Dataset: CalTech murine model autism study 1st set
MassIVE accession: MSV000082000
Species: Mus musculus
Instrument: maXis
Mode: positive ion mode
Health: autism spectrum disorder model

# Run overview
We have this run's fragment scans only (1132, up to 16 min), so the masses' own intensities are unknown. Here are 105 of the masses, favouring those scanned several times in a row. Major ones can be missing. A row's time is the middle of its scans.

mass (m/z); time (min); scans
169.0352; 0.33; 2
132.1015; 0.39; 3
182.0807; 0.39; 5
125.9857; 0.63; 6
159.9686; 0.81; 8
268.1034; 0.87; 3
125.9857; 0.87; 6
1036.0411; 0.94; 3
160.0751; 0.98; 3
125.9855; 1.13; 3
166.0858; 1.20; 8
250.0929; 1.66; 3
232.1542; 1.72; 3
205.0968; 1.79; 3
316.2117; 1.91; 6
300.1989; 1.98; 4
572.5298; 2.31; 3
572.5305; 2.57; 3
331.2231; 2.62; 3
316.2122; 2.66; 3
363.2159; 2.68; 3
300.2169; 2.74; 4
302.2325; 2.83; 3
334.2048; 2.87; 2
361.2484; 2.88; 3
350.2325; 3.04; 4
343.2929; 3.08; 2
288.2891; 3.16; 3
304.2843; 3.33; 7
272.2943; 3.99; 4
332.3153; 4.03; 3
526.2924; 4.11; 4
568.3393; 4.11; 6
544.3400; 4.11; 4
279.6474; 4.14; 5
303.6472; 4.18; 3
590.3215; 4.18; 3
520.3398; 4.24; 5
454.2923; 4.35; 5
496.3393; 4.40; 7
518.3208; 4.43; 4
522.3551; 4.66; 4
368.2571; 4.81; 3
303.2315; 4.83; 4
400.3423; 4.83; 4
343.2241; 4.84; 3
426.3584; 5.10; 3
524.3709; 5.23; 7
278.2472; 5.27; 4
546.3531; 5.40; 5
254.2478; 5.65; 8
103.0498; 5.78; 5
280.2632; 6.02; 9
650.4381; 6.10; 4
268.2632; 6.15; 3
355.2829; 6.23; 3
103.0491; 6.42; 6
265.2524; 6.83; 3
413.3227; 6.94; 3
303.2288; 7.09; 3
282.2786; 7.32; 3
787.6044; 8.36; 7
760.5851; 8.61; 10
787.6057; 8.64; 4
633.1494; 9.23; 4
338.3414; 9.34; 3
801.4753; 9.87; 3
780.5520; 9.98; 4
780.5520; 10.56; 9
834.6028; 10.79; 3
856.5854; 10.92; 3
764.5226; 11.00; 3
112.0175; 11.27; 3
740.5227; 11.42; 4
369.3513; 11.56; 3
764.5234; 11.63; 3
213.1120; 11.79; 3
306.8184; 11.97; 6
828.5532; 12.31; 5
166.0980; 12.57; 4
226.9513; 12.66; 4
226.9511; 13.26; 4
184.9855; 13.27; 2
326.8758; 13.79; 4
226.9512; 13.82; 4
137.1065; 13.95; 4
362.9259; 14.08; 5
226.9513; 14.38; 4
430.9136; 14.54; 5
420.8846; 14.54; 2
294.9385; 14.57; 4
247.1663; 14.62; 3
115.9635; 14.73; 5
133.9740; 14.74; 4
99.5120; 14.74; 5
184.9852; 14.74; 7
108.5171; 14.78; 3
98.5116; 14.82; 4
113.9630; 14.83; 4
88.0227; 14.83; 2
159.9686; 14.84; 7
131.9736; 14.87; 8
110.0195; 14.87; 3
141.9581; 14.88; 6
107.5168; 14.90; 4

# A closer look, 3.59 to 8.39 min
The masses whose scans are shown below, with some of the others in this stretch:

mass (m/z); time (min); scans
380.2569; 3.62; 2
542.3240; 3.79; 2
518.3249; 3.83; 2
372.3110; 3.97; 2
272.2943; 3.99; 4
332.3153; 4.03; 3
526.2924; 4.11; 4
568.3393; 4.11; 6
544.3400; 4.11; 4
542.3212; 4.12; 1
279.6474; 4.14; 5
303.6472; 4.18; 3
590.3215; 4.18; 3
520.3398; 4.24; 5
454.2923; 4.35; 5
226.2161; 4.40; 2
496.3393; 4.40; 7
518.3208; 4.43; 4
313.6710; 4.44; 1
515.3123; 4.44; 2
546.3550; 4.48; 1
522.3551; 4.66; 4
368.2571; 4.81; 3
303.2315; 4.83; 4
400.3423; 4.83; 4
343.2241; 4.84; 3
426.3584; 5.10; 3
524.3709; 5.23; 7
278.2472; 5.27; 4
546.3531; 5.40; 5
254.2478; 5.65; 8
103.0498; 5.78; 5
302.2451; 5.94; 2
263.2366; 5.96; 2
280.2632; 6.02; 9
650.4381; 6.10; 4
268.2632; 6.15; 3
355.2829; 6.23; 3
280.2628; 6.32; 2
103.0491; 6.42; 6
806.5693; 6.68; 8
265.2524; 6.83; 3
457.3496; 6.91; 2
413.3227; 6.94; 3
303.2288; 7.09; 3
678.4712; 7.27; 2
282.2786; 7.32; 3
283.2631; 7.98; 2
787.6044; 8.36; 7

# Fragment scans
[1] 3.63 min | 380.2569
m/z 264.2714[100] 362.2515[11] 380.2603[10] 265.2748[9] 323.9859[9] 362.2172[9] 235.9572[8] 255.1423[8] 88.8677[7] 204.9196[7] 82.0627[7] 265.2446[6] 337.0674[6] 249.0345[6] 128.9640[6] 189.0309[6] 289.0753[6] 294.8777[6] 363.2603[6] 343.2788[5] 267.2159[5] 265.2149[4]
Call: Ion formula C18H39NO5P+; adduct and structure open. Much of the strong signal is not assigned to this ion.

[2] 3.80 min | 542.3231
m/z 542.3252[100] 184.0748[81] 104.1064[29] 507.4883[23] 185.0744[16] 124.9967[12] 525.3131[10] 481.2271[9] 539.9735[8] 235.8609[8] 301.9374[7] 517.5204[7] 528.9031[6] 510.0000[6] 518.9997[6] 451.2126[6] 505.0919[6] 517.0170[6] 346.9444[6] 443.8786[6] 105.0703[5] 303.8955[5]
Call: Tentatively the lipid LPC 20:5 (C28H48NO7P, [M+H]+). (p = 0.68).
Peaks: 104.1064 C5H14NO+; 105.0703 C8H9+; 184.0748 C12H10NO+; 542.3252 precursor

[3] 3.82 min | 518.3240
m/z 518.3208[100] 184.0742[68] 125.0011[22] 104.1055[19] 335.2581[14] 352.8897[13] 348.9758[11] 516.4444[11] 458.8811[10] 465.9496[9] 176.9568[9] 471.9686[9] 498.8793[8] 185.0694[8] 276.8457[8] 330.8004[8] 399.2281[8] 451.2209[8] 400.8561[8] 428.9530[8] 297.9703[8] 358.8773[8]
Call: [M+H]+ of LPC 18:3, C26H48NO7P (rule-based lipid annotation).
Peaks: 104.1055 C5H14NO+; 176.9568 C4H2O6P+; 335.2581 C21H35O3+; 399.2281 C21H36O5P+; 518.3208 precursor

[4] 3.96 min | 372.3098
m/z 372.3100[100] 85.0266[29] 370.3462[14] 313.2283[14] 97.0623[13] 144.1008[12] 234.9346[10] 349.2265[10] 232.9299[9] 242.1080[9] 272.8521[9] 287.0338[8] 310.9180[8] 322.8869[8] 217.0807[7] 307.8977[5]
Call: Best ion formula, uncertain: C21H42NO4+.

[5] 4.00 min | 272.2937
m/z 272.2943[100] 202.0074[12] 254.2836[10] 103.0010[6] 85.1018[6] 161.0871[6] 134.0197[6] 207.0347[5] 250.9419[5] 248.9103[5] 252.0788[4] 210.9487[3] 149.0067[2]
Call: Best ion formula, uncertain: C17H38NO+.

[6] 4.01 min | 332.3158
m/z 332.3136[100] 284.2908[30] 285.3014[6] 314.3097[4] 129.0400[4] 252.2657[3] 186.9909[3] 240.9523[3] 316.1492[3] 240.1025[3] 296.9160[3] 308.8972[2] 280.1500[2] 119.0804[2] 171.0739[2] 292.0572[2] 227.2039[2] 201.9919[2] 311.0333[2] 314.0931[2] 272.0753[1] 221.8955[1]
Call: Best ion formula, uncertain: C19H42NO3+.

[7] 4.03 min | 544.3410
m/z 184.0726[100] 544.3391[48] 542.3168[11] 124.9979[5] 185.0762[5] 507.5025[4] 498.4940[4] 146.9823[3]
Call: Tentatively the lipid LPC 20:4 (C28H50NO7P, [M+H]+). A better scan would help confirm this. (p = 0.62).
Peaks: 184.0726 C5H15NO4P+; 544.3391 precursor

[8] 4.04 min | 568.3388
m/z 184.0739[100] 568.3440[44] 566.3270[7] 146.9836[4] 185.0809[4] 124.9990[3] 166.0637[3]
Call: Ion formula C30H51NO7P+; adduct and structure open. (p = 0.99) Class: Glycerophospholipids.

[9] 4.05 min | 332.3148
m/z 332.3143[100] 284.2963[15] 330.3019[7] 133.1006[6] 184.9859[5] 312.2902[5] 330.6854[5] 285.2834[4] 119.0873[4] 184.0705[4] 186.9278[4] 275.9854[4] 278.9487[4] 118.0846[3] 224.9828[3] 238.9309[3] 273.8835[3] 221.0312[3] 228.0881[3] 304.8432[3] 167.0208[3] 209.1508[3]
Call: Best ion formula, uncertain: C19H42NO3+.

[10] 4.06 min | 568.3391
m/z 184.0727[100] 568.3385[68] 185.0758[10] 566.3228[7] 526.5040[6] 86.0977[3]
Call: Tentatively the lipid LPC 22:6 (C30H50NO7P, [M+H]+). A better scan would help confirm this. (p = 0.69).
Peaks: 184.0727 C5H15NO4P+; 568.3385 precursor

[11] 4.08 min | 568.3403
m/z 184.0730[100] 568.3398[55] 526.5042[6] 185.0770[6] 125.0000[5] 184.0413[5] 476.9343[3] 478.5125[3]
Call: Probably LPC 22:6, C30H50NO7P, as [M+H]+. (p = 0.72).
Peaks: 125.0000 C2H6O4P+; 184.0730 C5H15NO4P+; 568.3398 precursor

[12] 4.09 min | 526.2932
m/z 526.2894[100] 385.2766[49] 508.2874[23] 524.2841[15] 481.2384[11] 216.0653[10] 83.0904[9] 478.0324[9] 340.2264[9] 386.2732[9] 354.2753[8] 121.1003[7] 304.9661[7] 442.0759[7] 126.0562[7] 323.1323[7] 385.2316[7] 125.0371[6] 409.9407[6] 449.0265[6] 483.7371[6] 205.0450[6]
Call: Best ion formula, uncertain: C27H45NO7P+.

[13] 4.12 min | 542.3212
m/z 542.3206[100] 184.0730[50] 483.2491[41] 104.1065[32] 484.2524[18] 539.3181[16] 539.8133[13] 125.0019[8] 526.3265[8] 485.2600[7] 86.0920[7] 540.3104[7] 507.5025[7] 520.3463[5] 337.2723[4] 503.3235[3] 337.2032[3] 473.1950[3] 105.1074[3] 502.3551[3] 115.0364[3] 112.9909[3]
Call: Ion formula C26H50NNaO7P+; adduct and structure open. (p = 0.98). Class: Glycerophospholipids.
Peaks: 104.1065 C5H14NO+; 115.0364 C3H8NaO3+; 337.2723 C21H37O3+; 483.2491 C23H41NaO7P+ (C3H9N lost); 485.2600 C23H43NaO7P+ (C3H7N lost); 542.3206 precursor

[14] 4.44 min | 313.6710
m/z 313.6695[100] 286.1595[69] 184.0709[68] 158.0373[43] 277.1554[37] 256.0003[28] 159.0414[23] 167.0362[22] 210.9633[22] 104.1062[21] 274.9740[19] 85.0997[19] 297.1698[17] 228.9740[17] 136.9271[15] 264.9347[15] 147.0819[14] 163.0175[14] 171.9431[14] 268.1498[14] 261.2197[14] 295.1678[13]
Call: Fragments with one fitting formula: 104.1062 C5H14NO+, 85.0997 C6H13+.

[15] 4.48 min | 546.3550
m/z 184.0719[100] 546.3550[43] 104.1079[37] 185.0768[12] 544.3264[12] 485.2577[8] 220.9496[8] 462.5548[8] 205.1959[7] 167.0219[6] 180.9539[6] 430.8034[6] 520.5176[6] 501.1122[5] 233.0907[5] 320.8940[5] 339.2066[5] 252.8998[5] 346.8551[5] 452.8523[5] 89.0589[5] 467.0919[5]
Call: [M+H]+ of LPC 20:3, C28H52NO7P (rule-based lipid annotation). The chain is known only by its carbons and double bonds.
Peaks: 184.0719 C5H15NO4P+; 339.2066 C19H32O3P+; 546.3550 precursor

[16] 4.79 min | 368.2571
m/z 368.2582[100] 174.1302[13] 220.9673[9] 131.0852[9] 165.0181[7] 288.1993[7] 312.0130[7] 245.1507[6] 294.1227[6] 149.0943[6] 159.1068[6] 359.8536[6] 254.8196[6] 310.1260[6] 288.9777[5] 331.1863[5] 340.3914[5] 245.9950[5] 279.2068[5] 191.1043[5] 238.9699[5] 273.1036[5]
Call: Fragments with one fitting formula: 131.0852 C10H11+.

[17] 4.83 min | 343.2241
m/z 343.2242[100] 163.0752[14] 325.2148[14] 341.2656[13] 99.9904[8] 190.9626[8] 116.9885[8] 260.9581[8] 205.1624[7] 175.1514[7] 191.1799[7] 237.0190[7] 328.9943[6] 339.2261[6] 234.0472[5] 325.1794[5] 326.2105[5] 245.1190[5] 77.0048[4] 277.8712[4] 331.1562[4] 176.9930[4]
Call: Best ion formula, uncertain: C22H31O3+. Possibly formed in the source.

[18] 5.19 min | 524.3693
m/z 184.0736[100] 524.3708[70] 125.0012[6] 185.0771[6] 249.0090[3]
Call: Ion formula C26H55NO7P+; adduct and structure open. (p = 1.00) Class: Glycerophospholipids.

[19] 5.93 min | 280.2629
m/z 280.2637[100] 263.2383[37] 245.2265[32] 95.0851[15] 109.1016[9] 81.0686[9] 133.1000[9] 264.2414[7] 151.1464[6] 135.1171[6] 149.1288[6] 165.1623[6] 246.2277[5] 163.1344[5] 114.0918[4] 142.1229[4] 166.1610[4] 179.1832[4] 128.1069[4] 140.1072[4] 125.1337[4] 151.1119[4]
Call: Ion formula C18H34NO+; adduct and structure open. (p = 1.00).
Peaks: 81.0686 C6H9+; 95.0851 C7H11+; 109.1016 C8H13+; 114.0918 C6H12NO+; 128.1069 C7H14NO+; 133.1000 C10H13+; 135.1171 C10H15+; 140.1072 C8H14NO+; 142.1229 C8H16NO+; 151.1119 C10H15O+; 151.1464 C11H19+; 163.1344 C11H17N+•; 165.1623 C12H21+; 245.2265 C18H29+ (H2O + NH3 lost); 280.2637 precursor

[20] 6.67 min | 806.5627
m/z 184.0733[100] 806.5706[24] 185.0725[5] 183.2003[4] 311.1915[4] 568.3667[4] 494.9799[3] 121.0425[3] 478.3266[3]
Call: Best ion formula, uncertain: C46H81NO8P+. (p = 0.58).
Peaks: 184.0733 C5H15NO4P+; 806.5706 precursor

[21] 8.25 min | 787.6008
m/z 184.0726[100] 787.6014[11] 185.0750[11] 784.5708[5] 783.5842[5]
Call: Ion formula C44H85NO8P+; adduct and structure open. (p = 0.95) Class: Glycerophospholipids. The selected precursor is its M+1 isotope peak.

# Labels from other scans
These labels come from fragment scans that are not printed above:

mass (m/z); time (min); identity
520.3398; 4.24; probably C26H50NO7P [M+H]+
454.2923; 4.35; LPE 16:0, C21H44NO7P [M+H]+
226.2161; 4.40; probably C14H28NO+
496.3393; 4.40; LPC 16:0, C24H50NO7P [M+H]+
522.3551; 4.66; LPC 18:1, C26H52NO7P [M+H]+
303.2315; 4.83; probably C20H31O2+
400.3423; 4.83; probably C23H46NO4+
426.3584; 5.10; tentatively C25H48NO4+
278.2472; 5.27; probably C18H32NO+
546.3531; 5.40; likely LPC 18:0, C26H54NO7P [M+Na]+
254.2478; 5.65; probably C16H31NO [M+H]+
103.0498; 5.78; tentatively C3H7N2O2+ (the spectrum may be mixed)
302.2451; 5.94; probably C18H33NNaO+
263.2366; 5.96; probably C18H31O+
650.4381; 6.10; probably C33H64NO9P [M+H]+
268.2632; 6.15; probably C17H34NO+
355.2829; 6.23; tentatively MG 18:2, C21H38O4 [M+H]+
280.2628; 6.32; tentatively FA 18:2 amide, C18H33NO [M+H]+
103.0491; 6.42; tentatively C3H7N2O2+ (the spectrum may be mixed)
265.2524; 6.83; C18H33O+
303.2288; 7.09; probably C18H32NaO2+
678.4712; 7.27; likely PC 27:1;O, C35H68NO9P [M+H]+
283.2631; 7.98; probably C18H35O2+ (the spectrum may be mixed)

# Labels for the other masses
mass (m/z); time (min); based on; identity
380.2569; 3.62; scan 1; probably C18H39NO5P+ (the spectrum may be mixed)
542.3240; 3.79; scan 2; tentatively LPC 20:5, C28H48NO7P [M+H]+
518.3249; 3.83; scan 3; LPC 18:3, C26H48NO7P [M+H]+
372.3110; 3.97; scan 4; tentatively C21H42NO4+
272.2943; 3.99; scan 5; tentatively C17H38NO+
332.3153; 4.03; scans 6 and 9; tentatively C19H42NO3+
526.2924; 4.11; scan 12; tentatively C27H45NO7P+
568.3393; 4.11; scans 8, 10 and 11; likely LPC 22:6, C30H50NO7P [M+H]+
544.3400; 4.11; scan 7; tentatively LPC 20:4, C28H50NO7P [M+H]+
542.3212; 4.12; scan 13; C26H50NNaO7P+
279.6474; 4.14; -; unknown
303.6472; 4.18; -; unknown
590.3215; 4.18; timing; probably [M+Na]+ of the molecule that gives 568.3393 (likely LPC 22:6)
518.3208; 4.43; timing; probably [M+Na]+ of the molecule that gives 496.3393 (LPC 16:0)
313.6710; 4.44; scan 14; unknown
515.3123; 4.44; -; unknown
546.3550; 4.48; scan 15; LPC 20:3, C28H52NO7P [M+H]+
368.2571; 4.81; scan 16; unknown
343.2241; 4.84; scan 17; tentatively C22H31O3+
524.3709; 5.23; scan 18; C26H55NO7P+
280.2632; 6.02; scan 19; C18H34NO+
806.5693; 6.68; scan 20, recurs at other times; tentatively C46H81NO8P+ (perhaps background, or a peak's tail)
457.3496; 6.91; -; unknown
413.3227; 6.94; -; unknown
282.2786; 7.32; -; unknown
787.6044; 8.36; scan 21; perhaps an isotope peak of C44H85NO8P+

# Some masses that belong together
- At 4.11 min, 2 masses probably come from one molecule, likely LPC 22:6 (C30H50NO7P): 568.3393 [M+H]+ and 590.3215 [M+Na]+.
- At 4.40 min, 2 masses probably come from one molecule, LPC 16:0 (C24H50NO7P): 496.3393 [M+H]+ and 518.3208 [M+Na]+.